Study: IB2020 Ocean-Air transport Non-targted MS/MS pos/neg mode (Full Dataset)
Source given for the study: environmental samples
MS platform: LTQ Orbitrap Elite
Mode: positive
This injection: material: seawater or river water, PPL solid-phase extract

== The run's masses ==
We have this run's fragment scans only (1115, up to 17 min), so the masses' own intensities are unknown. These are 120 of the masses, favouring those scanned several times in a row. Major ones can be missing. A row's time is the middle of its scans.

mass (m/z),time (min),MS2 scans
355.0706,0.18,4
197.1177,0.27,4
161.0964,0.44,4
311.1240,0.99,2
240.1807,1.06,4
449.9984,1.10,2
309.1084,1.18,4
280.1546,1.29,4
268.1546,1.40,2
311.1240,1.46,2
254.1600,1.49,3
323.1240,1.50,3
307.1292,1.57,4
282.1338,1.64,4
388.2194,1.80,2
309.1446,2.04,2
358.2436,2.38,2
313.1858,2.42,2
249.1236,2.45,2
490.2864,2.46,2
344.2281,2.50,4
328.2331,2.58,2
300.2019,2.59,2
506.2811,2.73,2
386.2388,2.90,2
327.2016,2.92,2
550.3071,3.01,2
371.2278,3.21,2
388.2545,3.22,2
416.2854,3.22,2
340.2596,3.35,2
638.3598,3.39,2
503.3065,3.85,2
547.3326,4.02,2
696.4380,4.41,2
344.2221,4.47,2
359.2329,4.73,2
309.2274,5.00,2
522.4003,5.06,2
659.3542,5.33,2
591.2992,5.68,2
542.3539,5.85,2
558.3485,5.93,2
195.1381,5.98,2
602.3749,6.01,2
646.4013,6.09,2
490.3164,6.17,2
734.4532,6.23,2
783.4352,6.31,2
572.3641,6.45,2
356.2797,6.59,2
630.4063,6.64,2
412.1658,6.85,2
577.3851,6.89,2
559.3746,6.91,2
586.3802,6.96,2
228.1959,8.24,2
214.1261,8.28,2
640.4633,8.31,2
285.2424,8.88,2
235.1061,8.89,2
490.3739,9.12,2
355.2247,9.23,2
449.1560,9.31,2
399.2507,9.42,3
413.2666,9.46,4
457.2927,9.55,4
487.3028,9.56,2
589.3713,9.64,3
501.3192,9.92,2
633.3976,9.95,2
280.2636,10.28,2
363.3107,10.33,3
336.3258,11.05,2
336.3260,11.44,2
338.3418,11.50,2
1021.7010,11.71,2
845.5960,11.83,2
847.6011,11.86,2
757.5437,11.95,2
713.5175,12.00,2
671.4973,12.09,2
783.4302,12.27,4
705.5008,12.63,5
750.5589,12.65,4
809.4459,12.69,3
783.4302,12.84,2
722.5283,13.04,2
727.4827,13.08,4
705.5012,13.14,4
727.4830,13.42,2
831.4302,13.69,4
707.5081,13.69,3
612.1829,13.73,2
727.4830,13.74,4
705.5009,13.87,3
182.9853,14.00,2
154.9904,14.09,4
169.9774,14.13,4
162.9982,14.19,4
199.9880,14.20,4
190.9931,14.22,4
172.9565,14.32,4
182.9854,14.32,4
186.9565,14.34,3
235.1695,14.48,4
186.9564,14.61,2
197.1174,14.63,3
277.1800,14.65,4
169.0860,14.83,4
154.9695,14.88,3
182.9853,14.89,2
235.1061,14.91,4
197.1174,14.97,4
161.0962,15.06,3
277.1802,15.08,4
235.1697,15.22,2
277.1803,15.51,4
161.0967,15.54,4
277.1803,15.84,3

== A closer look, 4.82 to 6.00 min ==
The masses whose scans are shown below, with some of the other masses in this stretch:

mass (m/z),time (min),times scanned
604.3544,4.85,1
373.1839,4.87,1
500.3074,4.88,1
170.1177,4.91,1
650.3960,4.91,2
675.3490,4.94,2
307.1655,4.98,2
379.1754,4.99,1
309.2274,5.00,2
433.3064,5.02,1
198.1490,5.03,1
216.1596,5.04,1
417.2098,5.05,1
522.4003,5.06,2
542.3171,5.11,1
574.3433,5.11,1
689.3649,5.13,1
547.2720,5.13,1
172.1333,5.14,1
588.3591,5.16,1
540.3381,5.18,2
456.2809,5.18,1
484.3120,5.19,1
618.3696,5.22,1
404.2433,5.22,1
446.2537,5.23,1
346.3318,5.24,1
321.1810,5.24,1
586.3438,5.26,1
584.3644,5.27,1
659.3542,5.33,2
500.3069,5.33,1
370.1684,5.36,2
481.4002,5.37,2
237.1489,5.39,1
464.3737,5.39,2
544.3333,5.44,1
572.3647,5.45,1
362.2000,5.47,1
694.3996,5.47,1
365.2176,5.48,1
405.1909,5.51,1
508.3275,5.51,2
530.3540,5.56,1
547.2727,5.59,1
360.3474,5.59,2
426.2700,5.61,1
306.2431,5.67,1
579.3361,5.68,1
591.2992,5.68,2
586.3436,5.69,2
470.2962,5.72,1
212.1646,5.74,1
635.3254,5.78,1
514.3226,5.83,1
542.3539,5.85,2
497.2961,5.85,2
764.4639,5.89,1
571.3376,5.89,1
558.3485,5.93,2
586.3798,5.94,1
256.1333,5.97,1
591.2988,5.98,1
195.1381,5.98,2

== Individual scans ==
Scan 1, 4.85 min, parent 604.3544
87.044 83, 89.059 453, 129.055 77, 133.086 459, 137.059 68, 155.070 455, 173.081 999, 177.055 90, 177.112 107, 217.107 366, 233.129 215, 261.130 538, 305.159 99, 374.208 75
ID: [M+NH4]+ of C26H50O14; a weak lead is O=C(O)CCCCC(=O)OCCOCCOCCOCCOCCOCCOCCOCCOCCOCCO or something close to it.
Annotated peaks:
87.044: C4H7O2+
89.059: C4H9O2+
129.055: C6H9O3+
133.086: C6H13O3+
137.059: C8H9O2+
155.070: C8H11O3+
173.081: C8H13O4+
177.055: C10H9O3+
177.112: C8H17O4+
217.107: C10H17O5+
305.159: C14H25O7+
Structure candidates for C26H50O14 [M+NH4]+, most likely first:
0.43 O=C(O)CCCCC(=O)OCCOCCOCCOCCOCCOCCOCCOCCOCCOCCO
0.57 not listed

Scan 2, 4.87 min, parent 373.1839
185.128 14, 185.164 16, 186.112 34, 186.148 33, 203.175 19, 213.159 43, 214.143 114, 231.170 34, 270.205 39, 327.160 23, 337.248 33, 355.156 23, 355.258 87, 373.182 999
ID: The ion is C16H30NaO8+. Another ion of the same compound would help confirm this.

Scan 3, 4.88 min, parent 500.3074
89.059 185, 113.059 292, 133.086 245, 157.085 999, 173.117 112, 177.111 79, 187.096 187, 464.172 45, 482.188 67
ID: Likely formula C22H42O11 ([M+NH4]+, ion C22H46NO11+).
Annotated peaks:
89.059: C4H9O2+
113.059: C6H9O2+
133.086: C6H13O3+
157.085: C8H13O3+
173.117: C9H17O3+
177.111: C8H17O4+
187.096: C9H15O4+

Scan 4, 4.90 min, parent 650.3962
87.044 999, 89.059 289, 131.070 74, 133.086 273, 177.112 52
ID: [M+NH4]+ of C28H56O15, probably CC(=O)OCCOCCOCCOCCOCCOCCOCCOCCOCCOCCOCCOCCOCCO.
Annotated peaks:
87.044: C4H7O2+
89.059: C4H9O2+
131.070: C6H11O3+
133.086: C6H13O3+
177.112: C8H17O4+
Structure candidates for C28H56O15 [M+NH4]+, most likely first:
0.75 CC(=O)OCCOCCOCCOCCOCCOCCOCCOCCOCCOCCOCCOCCOCCO
0.25 not listed

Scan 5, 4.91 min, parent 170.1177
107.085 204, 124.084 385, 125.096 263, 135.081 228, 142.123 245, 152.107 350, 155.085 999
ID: Likely formula C9H15NO2 ([M+H]+, ion C9H16NO2+).

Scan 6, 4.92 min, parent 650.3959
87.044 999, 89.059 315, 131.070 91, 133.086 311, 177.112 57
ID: [M+NH4]+ of C28H56O15, probably CC(=O)OCCOCCOCCOCCOCCOCCOCCOCCOCCOCCOCCOCCOCCO.
Annotated peaks:
87.044: C4H7O2+
89.059: C4H9O2+
131.070: C6H11O3+
133.086: C6H13O3+
177.112: C8H17O4+
Structure candidates for C28H56O15 [M+NH4]+, most likely first:
0.75 CC(=O)OCCOCCOCCOCCOCCOCCOCCOCCOCCOCCOCCOCCOCCO
0.25 not listed

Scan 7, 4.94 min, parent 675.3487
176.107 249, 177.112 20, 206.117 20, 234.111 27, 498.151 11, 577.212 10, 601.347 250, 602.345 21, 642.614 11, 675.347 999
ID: Losses from the precursor: C2H2O3 to 601.347. Formula candidates: C35H51N2O11+, score 0.13. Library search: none.

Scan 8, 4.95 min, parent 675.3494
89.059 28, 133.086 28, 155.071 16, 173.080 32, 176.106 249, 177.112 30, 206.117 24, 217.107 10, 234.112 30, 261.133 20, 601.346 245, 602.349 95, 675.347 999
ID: Losses from the precursor: C2H2O3 to 601.346. Low-mass fragments fit 173.080 C8H13O4+, 133.086 C6H13O3+, 89.059 C4H9O2+. No formula scored well. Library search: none.

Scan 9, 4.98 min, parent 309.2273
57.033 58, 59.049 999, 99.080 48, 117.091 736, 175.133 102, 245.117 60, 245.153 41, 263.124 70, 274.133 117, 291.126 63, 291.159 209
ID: [M+H]+ of C15H32O6; a weak lead is PPG (5), CC(O)COC(C)COC(C)COC(C)COC(C)CO or something close to it. A better scan would help confirm this.
Annotated peaks:
57.033: C3H5O+
59.049: C3H7O+
99.080: C6H11O+
117.091: C6H13O2+
175.133: C9H19O3+
Structure candidates for C15H32O6 [M+H]+, most likely first:
0.47 PPG (5), CC(O)COC(C)COC(C)COC(C)COC(C)CO
0.07 CC(O)COC(C)COCC(C)OCC(C)OCC(C)O
0.03 CC(O)COCC(C)OC(C)COCC(C)OC(C)CO
0.43 not listed

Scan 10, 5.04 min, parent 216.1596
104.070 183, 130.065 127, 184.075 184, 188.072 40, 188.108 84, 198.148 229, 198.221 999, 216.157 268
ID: Best ion formula, uncertain: C11H22NO3+. A better scan would help confirm this.

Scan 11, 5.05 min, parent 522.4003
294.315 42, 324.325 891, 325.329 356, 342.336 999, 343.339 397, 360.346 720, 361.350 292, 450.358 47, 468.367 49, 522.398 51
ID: A weak lead: HexSPB 21:0;O3, C27H55NO8, [M+H]+.
Annotated peaks:
294.315: C20H40N+
324.325: C21H42NO+
342.336: C21H44NO2+
360.346: C21H46NO3+
450.358: C27H48NO4+
468.367: C27H50NO5+ (3 H2O lost)
522.398: precursor

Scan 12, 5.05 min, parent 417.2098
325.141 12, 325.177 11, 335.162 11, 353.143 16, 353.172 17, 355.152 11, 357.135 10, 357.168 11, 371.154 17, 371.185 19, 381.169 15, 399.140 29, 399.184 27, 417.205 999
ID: Likely metal adduct ion.

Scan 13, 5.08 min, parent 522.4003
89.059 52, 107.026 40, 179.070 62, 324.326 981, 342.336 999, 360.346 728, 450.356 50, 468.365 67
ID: Likely formula C27H55NO8 ([M+H]+, ion C27H56NO8+).
Annotated peaks:
179.070: C10H11O3+
324.326: C21H42NO+
342.336: C21H44NO2+
360.346: C21H46NO3+
450.356: C27H48NO4+

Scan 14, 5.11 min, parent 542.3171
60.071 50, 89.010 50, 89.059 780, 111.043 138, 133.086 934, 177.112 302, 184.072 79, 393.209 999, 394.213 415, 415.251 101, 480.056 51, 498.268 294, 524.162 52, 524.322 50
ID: Best ion formula, uncertain: C24H48NO12+.
Annotated peaks:
89.059: C4H9O2+
111.043: C6H7O2+
133.086: C6H13O3+
177.112: C8H17O4+

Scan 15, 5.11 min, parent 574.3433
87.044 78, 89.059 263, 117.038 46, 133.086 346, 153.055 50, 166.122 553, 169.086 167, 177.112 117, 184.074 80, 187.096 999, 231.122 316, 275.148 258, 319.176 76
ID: The ion is C25H52NO13+.
Annotated peaks:
87.044: C4H7O2+
89.059: C4H9O2+
133.086: C6H13O3+
153.055: C8H9O3+
166.122: C10H16NO+
169.086: C9H13O3+
177.112: C8H17O4+
187.096: C9H15O4+
231.122: C11H19O5+
275.148: C13H23O6+

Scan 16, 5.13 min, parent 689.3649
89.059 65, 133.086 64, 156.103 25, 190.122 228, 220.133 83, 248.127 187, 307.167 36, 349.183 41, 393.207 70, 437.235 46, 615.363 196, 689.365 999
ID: Losses from the precursor: C2H2O3 to 615.363. Low-mass fragments fit 133.086 C6H13O3+, 89.059 C4H9O2+. Often a marker: 133.086 (polyethylene glycol unit), 89.059 (polyethylene glycol unit); isomers are possible. No formula scored well. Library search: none.

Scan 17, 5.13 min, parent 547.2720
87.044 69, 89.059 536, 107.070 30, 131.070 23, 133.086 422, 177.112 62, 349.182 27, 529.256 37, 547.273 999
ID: Best ion formula, uncertain: C24H44NaO12+. Another ion of the same compound would help confirm this.
Annotated peaks:
87.044: C4H7O2+
89.059: C4H9O2+
107.070: C4H11O3+
131.070: C6H11O3+
133.086: C6H13O3+
177.112: C8H17O4+
349.182: C14H30NaO8+
547.273: precursor

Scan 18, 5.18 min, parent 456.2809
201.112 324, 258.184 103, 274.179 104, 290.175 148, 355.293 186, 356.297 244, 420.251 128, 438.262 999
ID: The ion is C20H42NO10+. A better scan would help confirm this.

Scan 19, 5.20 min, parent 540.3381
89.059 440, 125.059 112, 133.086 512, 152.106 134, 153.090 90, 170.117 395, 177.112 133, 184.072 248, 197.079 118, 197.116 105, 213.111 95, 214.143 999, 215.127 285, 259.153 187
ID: Likely formula C25H49NO11 ([M+H]+, ion C25H50NO11+).
Annotated peaks:
89.059: C4H9O2+
125.059: C7H9O2+
133.086: C6H13O3+
152.106: C9H14NO+
153.090: C9H13O2+
170.117: C9H16NO2+
177.112: C8H17O4+
197.116: C11H17O3+
213.111: C11H17O4+
214.143: C11H20NO3+
215.127: C11H19O4+
259.153: C13H23O5+
Structure candidates for C25H49NO11 [M+H]+, most likely first:
0.14 NC(=O)CCCCCCCC(=O)OCCOCCOCCOCCOCCOCCOCCOCCO (in silico)
0.86 not listed

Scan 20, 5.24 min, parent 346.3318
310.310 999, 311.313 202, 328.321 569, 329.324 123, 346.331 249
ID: Likely formula C20H43NO3 ([M+H]+, ion C20H44NO3+).
Annotated peaks:
310.310: C20H40NO+ (2 H2O lost)
328.321: C20H42NO2+ (H2O lost)
346.331: precursor

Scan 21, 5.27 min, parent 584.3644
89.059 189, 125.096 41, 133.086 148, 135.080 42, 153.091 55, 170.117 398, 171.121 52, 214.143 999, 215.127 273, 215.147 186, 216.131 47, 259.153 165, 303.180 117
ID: Likely formula C27H53NO12 ([M+H]+, ion C27H54NO12+).
Annotated peaks:
89.059: C4H9O2+
125.096: C8H13O+
133.086: C6H13O3+
135.080: C9H11O+
153.091: C9H13O2+
170.117: C9H16NO2+
214.143: C11H20NO3+
215.127: C11H19O4+
259.153: C13H23O5+
303.180: C15H27O6+

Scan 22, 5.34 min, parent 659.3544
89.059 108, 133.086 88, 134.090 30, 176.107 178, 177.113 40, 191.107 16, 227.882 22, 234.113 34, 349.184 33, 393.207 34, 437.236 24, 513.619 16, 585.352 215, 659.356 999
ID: Losses from the precursor: C2H2O3 to 585.352. Low-mass fragments fit 133.086 C6H13O3+, 89.059 C4H9O2+. Often a marker: 133.086 (polyethylene glycol unit), 89.059 (polyethylene glycol unit); isomers are possible. No formula scored well. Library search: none.

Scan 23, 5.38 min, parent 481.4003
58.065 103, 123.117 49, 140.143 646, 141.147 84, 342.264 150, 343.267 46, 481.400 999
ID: Likely formula C28H52N2O4 ([M+H]+, ion C28H53N2O4+). Likely class: Fatty Acyls.
Annotated peaks:
58.065: C3H8N+
123.117: C9H15+
140.143: C9H18N+
342.264: C19H36NO4+
481.400: precursor

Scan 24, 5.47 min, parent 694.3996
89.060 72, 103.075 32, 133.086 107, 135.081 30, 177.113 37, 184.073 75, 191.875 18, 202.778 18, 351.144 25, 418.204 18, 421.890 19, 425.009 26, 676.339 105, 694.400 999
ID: Low-mass fragments fit 133.086 C6H13O3+, 103.075 C5H11O2+, 89.060 C4H9O2+. Often a marker: 133.086 (polyethylene glycol unit), 89.060 (polyethylene glycol unit); isomers are possible. No formula scored well. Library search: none.

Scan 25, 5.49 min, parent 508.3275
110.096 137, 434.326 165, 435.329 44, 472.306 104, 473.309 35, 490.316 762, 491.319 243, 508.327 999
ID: Likely formula C28H45NO7 ([M+H]+, ion C28H46NO7+).
Annotated peaks:
110.096: C7H12N+
434.326: C26H44NO4+ (C2H2O3 lost)
472.306: C28H42NO5+ (2 H2O lost)
490.316: C28H44NO6+ (H2O lost)
508.327: precursor

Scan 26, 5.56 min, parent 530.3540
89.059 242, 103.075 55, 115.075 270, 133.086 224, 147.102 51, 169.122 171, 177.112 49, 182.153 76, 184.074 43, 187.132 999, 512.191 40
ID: Likely formula C24H48O11 ([M+NH4]+, ion C24H52NO11+). Likely class: Fatty Acyls.
Annotated peaks:
89.059: C4H9O2+
103.075: C5H11O2+
115.075: C6H11O2+
133.086: C6H13O3+
147.102: C7H15O3+
169.122: C10H17O2+
177.112: C8H17O4+
182.153: C11H20NO+
187.132: C10H19O3+
Structure candidates for C24H48O11 [M+NH4]+, most likely first:
0.20 O=C(CCCCCCCO)OCCOCCOCCOCCOCCOCCOCCOCCO (in silico)
0.80 not listed

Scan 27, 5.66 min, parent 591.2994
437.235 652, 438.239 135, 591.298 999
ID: Likely formula C26H48O13 ([M+Na]+, ion C26H48NaO13+). Another ion of the same compound would help confirm this.
Annotated peaks:
437.235: C18H38NaO10+
591.298: precursor

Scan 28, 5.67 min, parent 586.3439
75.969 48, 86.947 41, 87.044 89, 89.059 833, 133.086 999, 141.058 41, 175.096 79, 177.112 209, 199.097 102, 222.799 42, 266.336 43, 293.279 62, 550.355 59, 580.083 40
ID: Elutes with scan 27, and the two masses fit one molecule, C26H48O13, as [M+Na]+ there and [M+NH4]+ here. The ion is then C26H52NO13+.
Annotated peaks:
87.044: C4H7O2+
89.059: C4H9O2+
133.086: C6H13O3+
175.096: C8H15O4+
177.112: C8H17O4+

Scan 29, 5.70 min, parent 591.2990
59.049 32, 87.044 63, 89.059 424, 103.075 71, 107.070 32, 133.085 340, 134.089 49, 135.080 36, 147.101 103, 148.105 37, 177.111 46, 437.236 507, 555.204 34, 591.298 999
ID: Likely formula C26H48O13 ([M+Na]+, ion C26H48NaO13+). Another ion of the same compound would help confirm this.
Annotated peaks:
59.049: C3H7O+
87.044: C4H7O2+
89.059: C4H9O2+
103.075: C5H11O2+
107.070: C4H11O3+
133.085: C6H13O3+
135.080: C9H11O+
147.101: C7H15O3+
177.111: C8H17O4+
437.236: C18H38NaO10+
591.298: precursor

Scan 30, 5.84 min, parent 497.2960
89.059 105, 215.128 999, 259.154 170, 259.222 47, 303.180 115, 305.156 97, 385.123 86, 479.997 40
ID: Likely formula C23H44O11 ([M+H]+, ion C23H45O11+). A better scan would help confirm this.
Annotated peaks:
89.059: C4H9O2+
215.128: C11H19O4+
259.154: C13H23O5+
303.180: C15H27O6+
Structure candidates for C23H44O11 [M+H]+, most likely first:
0.20 C#CCOCCOCCOCCOCCOCCOCCOCCOCCOCCOCCO
0.80 not listed

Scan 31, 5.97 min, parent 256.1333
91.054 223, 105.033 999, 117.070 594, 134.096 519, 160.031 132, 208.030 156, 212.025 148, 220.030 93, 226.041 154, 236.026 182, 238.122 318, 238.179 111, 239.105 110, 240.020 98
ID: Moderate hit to N-Benzoyl-L-phenylalaninol, O=C(NC(CO)Cc1ccccc1)c1ccccc1; C16H17NO2 as [M+H]+. The formula is firmer than the structure.
Annotated peaks:
91.054: C7H7+
105.033: C7H5O+
117.070: C9H9+
134.096: C9H12N+
238.122: C16H16NO+ (H2O lost)
239.105: C16H15O2+ (NH3 lost)

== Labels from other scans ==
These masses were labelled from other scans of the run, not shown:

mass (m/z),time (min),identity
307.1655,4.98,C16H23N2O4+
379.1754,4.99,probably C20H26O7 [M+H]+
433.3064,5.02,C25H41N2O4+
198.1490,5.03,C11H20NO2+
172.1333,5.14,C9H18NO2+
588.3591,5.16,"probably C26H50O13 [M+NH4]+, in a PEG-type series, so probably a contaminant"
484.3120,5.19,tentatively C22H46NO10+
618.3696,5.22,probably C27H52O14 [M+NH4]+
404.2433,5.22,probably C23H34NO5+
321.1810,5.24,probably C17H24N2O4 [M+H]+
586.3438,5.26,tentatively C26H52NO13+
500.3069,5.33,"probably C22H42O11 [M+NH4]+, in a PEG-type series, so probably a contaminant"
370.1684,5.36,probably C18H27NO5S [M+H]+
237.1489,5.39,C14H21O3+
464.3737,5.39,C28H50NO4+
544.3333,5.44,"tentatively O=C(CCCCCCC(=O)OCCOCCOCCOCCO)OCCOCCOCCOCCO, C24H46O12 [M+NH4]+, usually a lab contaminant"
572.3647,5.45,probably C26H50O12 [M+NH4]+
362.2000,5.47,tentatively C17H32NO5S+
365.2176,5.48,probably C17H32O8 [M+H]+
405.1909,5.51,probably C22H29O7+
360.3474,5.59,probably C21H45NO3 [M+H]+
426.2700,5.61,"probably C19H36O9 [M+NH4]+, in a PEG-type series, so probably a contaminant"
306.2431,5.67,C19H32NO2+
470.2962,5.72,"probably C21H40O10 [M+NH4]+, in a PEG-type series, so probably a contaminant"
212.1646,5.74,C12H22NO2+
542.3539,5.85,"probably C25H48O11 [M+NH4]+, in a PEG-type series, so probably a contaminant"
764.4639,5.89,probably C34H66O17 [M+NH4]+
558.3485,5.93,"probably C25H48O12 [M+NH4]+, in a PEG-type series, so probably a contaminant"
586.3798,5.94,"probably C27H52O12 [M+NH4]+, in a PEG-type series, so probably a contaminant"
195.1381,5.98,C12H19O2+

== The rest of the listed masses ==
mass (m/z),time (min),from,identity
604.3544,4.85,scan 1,"tentatively O=C(O)CCCCC(=O)OCCOCCOCCOCCOCCOCCOCCOCCOCCOCCO or an isomer, C26H50O14 [M+NH4]+, usually a lab contaminant"
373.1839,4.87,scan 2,probably C16H30NaO8+
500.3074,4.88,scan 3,"probably C22H42O11 [M+NH4]+, in a PEG-type series, so probably a contaminant"
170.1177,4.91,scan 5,probably C9H15NO2 [M+H]+
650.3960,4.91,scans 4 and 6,"likely CC(=O)OCCOCCOCCOCCOCCOCCOCCOCCOCCOCCOCCOCCOCCO, C28H56O15 [M+NH4]+, usually a lab contaminant"
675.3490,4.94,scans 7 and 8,no label
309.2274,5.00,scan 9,"tentatively PPG (5) or an isomer, C15H32O6 [M+H]+, usually a lab contaminant"
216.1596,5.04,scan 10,tentatively C11H22NO3+
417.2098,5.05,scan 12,probably a metal adduct ion
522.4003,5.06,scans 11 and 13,"tentatively HexSPB 21:0;O3, C27H55NO8 [M+H]+"
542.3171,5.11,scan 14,tentatively C24H48NO12+
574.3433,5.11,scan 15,C25H52NO13+
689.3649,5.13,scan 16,no label
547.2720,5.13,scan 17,tentatively C24H44NaO12+
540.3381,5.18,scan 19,probably C25H49NO11 [M+H]+
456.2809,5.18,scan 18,"probably C20H42NO10+, in a PEG-type series, so probably a contaminant"
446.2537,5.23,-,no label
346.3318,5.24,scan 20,probably C20H43NO3 [M+H]+
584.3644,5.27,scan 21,probably C27H53NO12 [M+H]+
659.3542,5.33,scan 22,no label
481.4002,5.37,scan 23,probably C28H52N2O4 [M+H]+
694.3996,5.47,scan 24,no label
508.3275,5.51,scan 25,probably C28H45NO7 [M+H]+
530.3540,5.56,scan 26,probably C24H48O11 [M+NH4]+
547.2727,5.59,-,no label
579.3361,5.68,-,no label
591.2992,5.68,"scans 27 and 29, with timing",probably [M+Na]+ of the molecule that gives 586.3436 (C26H48O13)
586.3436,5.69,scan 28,probably C26H48O13 [M+NH4]+
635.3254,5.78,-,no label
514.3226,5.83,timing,probably [M+NH4]+ of the molecule that gives 497.2961 (C23H44O11)
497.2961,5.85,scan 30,probably C23H44O11 [M+H]+
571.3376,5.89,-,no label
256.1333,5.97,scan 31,"tentatively N-Benzoyl-L-phenylalaninol or an isomer, C16H17NO2 [M+H]+"
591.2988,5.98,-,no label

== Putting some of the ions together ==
- At 5.69 min, 2 masses probably come from one molecule, C26H48O13: 586.3436 [M+NH4]+ and 591.2992 [M+Na]+.
- At 5.85 min, 2 masses probably come from one molecule, C23H44O11: 497.2961 [M+H]+ and 514.3226 [M+NH4]+.